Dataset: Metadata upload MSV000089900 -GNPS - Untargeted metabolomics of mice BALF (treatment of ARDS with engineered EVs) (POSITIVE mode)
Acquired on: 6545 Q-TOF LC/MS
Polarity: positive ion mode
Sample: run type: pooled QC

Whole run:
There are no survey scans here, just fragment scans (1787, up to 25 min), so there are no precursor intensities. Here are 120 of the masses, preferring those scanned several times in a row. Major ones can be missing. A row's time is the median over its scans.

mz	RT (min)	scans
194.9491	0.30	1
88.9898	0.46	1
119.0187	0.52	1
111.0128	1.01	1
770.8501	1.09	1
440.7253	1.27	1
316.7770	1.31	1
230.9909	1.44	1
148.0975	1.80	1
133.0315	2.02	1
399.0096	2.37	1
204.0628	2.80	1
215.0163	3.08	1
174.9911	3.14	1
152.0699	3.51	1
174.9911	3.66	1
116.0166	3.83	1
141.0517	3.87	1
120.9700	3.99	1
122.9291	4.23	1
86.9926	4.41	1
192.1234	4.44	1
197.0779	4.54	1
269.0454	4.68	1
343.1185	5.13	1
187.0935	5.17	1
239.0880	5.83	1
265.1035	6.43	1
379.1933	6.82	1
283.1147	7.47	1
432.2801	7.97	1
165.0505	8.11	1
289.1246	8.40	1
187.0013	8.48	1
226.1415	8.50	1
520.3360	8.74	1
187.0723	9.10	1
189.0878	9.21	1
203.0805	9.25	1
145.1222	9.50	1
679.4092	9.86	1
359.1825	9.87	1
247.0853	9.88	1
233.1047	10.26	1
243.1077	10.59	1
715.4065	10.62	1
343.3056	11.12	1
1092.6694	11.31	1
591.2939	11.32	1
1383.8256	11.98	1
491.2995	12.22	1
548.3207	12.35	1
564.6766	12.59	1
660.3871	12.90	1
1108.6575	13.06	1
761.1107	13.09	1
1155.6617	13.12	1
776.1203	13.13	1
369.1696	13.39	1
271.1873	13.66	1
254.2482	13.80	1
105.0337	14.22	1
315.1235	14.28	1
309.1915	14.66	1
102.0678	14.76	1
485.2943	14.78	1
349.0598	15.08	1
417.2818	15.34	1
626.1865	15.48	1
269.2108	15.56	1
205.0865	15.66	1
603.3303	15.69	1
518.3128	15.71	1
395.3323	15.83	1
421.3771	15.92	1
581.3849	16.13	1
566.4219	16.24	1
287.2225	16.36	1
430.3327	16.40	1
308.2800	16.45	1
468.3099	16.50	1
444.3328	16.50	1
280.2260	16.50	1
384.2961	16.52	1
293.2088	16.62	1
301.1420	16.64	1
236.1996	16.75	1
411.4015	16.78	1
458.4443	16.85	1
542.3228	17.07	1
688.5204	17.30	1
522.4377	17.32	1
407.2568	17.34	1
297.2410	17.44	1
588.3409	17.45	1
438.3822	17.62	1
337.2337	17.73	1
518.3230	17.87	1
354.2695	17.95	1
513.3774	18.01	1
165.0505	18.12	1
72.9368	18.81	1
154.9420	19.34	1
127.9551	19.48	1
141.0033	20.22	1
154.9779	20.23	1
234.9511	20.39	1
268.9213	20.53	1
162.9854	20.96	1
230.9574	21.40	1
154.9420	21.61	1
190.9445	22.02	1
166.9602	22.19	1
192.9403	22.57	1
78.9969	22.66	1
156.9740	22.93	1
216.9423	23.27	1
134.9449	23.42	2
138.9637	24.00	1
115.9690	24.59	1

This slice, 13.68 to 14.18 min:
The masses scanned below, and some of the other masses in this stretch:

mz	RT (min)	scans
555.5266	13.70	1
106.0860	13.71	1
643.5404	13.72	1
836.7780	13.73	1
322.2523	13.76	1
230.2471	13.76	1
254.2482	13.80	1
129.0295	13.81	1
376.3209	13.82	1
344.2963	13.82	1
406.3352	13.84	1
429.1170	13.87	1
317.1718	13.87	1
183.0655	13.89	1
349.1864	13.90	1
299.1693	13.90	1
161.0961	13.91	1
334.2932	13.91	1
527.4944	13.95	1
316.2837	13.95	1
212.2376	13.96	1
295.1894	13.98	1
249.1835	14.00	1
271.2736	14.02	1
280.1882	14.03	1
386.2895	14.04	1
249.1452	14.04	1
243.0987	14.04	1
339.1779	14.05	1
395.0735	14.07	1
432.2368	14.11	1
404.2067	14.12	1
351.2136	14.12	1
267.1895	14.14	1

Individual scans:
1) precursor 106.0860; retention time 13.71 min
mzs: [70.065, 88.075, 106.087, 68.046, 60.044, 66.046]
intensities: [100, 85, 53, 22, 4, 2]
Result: [M+H]+ of C4H11NO2, probably Diethanolamine, OCCNCCO. Confidence 0.87.
Candidates for C4H11NO2 [M+H]+, with the chance of each:
- Diethanolamine, OCCNCCO (0.87)
- something else (0.13)
Peaks:
- 106.087: precursor
- 88.075: C4H10NO+ (H2O lost)
- 70.065: C4H8N+ (2 H2O lost)
- 60.044: C2H6NO+ (C2H6O lost)

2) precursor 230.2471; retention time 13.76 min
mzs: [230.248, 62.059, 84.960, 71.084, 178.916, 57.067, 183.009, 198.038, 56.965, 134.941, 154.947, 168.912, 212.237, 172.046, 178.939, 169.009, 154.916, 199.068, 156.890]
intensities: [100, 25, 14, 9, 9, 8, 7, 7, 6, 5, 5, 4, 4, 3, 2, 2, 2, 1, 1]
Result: Best ion formula, uncertain: C14H32NO+.

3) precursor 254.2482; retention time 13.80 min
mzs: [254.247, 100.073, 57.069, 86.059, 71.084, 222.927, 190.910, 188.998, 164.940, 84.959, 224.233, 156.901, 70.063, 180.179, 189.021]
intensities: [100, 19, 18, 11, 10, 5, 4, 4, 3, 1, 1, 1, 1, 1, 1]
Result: Best ion formula, uncertain: C16H32NO+. A better scan would help confirm this. Confidence 0.83.
Peaks:
- 254.247: precursor
- 86.059: C4H8NO+
- 71.084: C5H11+
- 57.069: C4H9+

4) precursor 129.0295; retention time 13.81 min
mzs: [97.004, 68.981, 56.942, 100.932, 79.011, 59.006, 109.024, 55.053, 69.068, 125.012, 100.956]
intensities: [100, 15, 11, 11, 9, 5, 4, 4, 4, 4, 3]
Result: Reads as inorganic or metal-containing ion. A better scan would help confirm this. Confidence 0.52.

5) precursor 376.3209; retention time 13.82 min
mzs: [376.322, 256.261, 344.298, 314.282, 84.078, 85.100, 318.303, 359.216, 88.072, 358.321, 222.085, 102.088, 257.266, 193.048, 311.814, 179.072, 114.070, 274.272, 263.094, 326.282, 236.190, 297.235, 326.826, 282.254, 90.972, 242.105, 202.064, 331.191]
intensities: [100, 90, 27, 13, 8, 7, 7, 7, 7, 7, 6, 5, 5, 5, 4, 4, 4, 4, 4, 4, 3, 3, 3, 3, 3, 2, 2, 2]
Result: Best ion formula, uncertain: C24H42NO2+. Confidence 0.78.
Peaks:
- 376.322: precursor
- 326.282: C23H36N+
- 314.282: C22H36N+ (C2H6O2 lost)
- 274.272: C16H36NO2+
- 256.261: C16H34NO+
- 85.100: C6H13+

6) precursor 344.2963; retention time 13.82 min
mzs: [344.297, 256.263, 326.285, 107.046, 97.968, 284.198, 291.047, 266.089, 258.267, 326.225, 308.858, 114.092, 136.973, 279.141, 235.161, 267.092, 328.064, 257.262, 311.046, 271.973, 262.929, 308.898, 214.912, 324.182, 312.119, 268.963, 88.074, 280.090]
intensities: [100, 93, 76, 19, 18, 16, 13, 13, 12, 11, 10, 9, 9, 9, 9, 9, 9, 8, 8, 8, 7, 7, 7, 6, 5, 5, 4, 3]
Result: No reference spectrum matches. Candidate ion formulas, none certain: C23H38NO+, score 0.74. Under C23H38NO+: fragments: 326.285 C23H36N+, 256.263 C16H34NO+, 114.092 C6H12NO+. Precursor loses H2O to 326.285.

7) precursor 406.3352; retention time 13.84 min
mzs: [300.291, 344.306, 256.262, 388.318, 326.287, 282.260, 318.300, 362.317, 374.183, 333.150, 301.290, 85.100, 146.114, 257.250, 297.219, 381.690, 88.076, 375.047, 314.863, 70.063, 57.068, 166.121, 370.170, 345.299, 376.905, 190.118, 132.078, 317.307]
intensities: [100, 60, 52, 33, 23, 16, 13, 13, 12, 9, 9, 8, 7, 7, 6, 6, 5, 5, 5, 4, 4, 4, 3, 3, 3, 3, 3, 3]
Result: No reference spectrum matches. Candidate ion formulas, none certain: C25H44NO3+, score 0.35.

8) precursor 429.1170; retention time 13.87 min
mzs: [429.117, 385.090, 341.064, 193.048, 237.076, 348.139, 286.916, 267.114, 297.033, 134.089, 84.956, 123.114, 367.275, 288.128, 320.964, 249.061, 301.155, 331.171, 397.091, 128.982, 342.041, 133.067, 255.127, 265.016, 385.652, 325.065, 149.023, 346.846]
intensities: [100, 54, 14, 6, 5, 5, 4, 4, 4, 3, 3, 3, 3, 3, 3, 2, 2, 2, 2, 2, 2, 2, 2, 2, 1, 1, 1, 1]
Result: [M+H]+ of C22H20O9; a weak lead is O=C1OCCOCCOC(=O)c2ccc(cc2)C(=O)OCCOC(=O)c2ccc1cc2 or something close to it. A better scan would help confirm this. Confidence 0.50.
Candidates for C22H20O9 [M+H]+, with the chance of each:
- O=C1OCCOCCOC(=O)c2ccc(cc2)C(=O)OCCOC(=O)c2ccc1cc2 (0.29)
- O=C1OCCOCCOC(=O)c2cccc(c2)C(=O)OCCOC(=O)c2cccc1c2 (0.13)
- O=C1OCCOCCOC(=O)c2ccccc2C(=O)OCCOC(=O)c2ccccc21 (0.03)
- something else (0.55)
Peaks:
- 429.117: precursor
- 385.090: C20H17O8+ (C2H4O lost)
- 341.064: C18H13O7+ (C4H8O2 lost)
- 249.061: C9H13O8+
- 237.076: C12H13O5+
- 193.048: C10H9O4+

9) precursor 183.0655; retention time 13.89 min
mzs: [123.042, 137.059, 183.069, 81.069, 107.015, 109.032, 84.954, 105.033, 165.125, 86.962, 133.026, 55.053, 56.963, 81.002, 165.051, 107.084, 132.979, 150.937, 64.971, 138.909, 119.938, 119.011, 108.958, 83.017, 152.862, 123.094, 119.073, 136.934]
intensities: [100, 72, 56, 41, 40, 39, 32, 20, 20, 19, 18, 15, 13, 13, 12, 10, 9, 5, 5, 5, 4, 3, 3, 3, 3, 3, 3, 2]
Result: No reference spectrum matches. Formula: undetermined. Precursor loses CH2O2 to 137.059.

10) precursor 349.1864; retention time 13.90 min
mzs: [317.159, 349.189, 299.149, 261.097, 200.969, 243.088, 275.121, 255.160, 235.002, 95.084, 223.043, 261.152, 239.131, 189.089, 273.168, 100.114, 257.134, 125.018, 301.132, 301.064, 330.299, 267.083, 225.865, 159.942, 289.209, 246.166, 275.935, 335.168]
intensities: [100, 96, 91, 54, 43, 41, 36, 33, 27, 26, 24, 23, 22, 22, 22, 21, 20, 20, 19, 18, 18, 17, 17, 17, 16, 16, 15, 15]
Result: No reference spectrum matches. Formula: undetermined. Precursor loses CH4O to 317.159.

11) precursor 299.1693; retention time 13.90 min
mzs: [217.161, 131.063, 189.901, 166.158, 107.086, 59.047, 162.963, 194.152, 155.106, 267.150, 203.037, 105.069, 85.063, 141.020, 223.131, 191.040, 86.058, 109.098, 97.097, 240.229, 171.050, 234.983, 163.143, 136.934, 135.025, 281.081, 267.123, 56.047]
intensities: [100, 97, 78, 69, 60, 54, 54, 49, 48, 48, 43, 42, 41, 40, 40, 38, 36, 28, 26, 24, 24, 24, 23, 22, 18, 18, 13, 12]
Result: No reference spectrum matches. Formula: undetermined.

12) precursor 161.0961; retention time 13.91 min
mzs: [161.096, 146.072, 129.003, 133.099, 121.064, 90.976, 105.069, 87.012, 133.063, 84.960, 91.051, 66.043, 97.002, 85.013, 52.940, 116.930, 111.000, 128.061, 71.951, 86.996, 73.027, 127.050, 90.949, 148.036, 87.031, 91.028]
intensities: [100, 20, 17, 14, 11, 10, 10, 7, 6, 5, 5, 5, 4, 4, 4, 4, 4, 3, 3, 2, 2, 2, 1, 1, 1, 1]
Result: Likely formula C11H12O ([M+H]+, ion C11H13O+).

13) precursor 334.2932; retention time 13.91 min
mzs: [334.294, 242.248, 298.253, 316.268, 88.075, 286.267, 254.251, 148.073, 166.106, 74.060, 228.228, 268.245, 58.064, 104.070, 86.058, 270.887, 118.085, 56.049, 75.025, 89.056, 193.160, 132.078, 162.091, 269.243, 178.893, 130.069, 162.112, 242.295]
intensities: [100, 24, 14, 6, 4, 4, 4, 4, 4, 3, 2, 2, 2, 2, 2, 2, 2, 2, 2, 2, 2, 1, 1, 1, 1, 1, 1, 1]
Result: Best ion formula, uncertain: C18H40NO4+. Confidence 0.64.
Peaks:
- 334.294: precursor
- 242.248: C15H32NO+ (C3H8O3 lost)
- 166.106: C6H16NO4+
- 118.085: C5H12NO2+
- 104.070: C4H10NO2+
- 88.075: C4H10NO+
- 74.060: C3H8NO+
- 58.064: C3H8N+
- 56.049: C3H6N+

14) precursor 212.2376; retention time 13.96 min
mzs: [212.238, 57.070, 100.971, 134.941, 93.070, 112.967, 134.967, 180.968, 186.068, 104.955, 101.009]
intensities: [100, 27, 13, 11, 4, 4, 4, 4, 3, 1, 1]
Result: Best ion formula, uncertain: C14H30N+.

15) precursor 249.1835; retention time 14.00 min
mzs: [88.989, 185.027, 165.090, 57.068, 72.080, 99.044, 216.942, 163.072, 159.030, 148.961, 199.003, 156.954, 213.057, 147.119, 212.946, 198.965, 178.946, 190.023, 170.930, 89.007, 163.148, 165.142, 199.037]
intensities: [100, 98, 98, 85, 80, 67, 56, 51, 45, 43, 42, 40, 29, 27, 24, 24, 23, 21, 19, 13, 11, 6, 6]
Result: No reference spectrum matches. Formula: undetermined.

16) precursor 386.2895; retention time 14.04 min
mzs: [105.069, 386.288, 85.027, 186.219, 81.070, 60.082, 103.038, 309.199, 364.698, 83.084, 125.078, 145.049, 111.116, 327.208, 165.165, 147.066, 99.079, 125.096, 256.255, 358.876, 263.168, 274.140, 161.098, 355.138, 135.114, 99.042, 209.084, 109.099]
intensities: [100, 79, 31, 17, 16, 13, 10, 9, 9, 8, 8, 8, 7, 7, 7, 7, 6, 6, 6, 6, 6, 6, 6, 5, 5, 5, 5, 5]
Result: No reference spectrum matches. Candidate ion formulas, none certain: C21H40NO5+, score 0.47.

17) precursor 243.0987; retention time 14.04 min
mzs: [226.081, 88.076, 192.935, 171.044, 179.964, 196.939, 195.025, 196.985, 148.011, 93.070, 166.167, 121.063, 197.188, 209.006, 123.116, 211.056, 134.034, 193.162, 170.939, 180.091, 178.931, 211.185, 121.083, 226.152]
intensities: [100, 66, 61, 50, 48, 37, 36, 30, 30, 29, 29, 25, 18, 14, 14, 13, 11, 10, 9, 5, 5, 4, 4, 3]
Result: Best ion formula, uncertain: C13H16NaO3+. This ion alone may not settle the call. Some main peaks are unassigned, so the spectrum may be mixed.

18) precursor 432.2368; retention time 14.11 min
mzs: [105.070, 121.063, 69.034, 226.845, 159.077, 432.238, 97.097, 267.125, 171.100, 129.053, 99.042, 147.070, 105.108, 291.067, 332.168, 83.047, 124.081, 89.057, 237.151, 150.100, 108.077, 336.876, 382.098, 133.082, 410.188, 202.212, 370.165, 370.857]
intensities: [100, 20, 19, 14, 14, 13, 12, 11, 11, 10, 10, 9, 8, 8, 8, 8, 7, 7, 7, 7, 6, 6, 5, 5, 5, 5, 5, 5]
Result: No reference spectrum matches. Formula: undetermined.

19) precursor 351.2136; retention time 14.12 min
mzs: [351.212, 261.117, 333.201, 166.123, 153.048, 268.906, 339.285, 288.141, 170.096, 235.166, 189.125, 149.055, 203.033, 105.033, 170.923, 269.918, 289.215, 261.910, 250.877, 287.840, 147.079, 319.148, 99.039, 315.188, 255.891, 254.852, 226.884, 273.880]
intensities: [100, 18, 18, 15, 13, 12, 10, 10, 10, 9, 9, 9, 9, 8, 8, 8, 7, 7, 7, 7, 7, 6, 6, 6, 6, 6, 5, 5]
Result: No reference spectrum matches. Formula: undetermined. Precursor loses H2O to 333.201.

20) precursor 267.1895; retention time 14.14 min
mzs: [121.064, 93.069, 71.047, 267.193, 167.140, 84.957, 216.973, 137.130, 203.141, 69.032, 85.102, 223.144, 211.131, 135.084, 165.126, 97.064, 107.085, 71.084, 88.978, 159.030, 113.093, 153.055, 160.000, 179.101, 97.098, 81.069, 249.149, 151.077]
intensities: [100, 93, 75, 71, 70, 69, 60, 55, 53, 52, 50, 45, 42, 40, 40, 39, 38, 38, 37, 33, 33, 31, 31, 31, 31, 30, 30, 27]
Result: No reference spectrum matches. Formula: undetermined.

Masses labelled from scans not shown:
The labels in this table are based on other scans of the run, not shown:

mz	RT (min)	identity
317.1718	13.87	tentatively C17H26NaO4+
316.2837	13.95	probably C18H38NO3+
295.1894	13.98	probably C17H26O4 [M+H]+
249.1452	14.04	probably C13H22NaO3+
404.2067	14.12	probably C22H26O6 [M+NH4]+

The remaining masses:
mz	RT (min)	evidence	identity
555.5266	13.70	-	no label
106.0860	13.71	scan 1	likely Diethanolamine, C4H11NO2 [M+H]+, usually a lab contaminant
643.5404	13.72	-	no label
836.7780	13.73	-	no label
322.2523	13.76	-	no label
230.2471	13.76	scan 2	tentatively C14H32NO+
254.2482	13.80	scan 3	tentatively C16H32NO+
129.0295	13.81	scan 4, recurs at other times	probably an inorganic or metal-containing ion (perhaps background, or a peak's tail)
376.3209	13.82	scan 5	tentatively C24H42NO2+
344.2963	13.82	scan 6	no label
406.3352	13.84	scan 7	no label
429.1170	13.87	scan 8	tentatively O=C1OCCOCCOC(=O)c2ccc(cc2)C(=O)OCCOC(=O)c2ccc1cc2 or an isomer, C22H20O9 [M+H]+, usually a lab contaminant
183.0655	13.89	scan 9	no label
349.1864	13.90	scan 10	no label
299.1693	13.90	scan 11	no label
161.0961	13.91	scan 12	probably C11H12O [M+H]+
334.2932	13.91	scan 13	tentatively C18H40NO4+
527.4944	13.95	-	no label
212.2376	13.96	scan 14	tentatively C14H30N+
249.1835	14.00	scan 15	no label
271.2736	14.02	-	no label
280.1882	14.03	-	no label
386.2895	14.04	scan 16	no label
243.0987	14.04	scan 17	tentatively C13H16NaO3+ (the spectrum may be mixed)
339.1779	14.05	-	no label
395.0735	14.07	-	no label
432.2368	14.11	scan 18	no label
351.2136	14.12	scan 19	no label
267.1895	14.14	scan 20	no label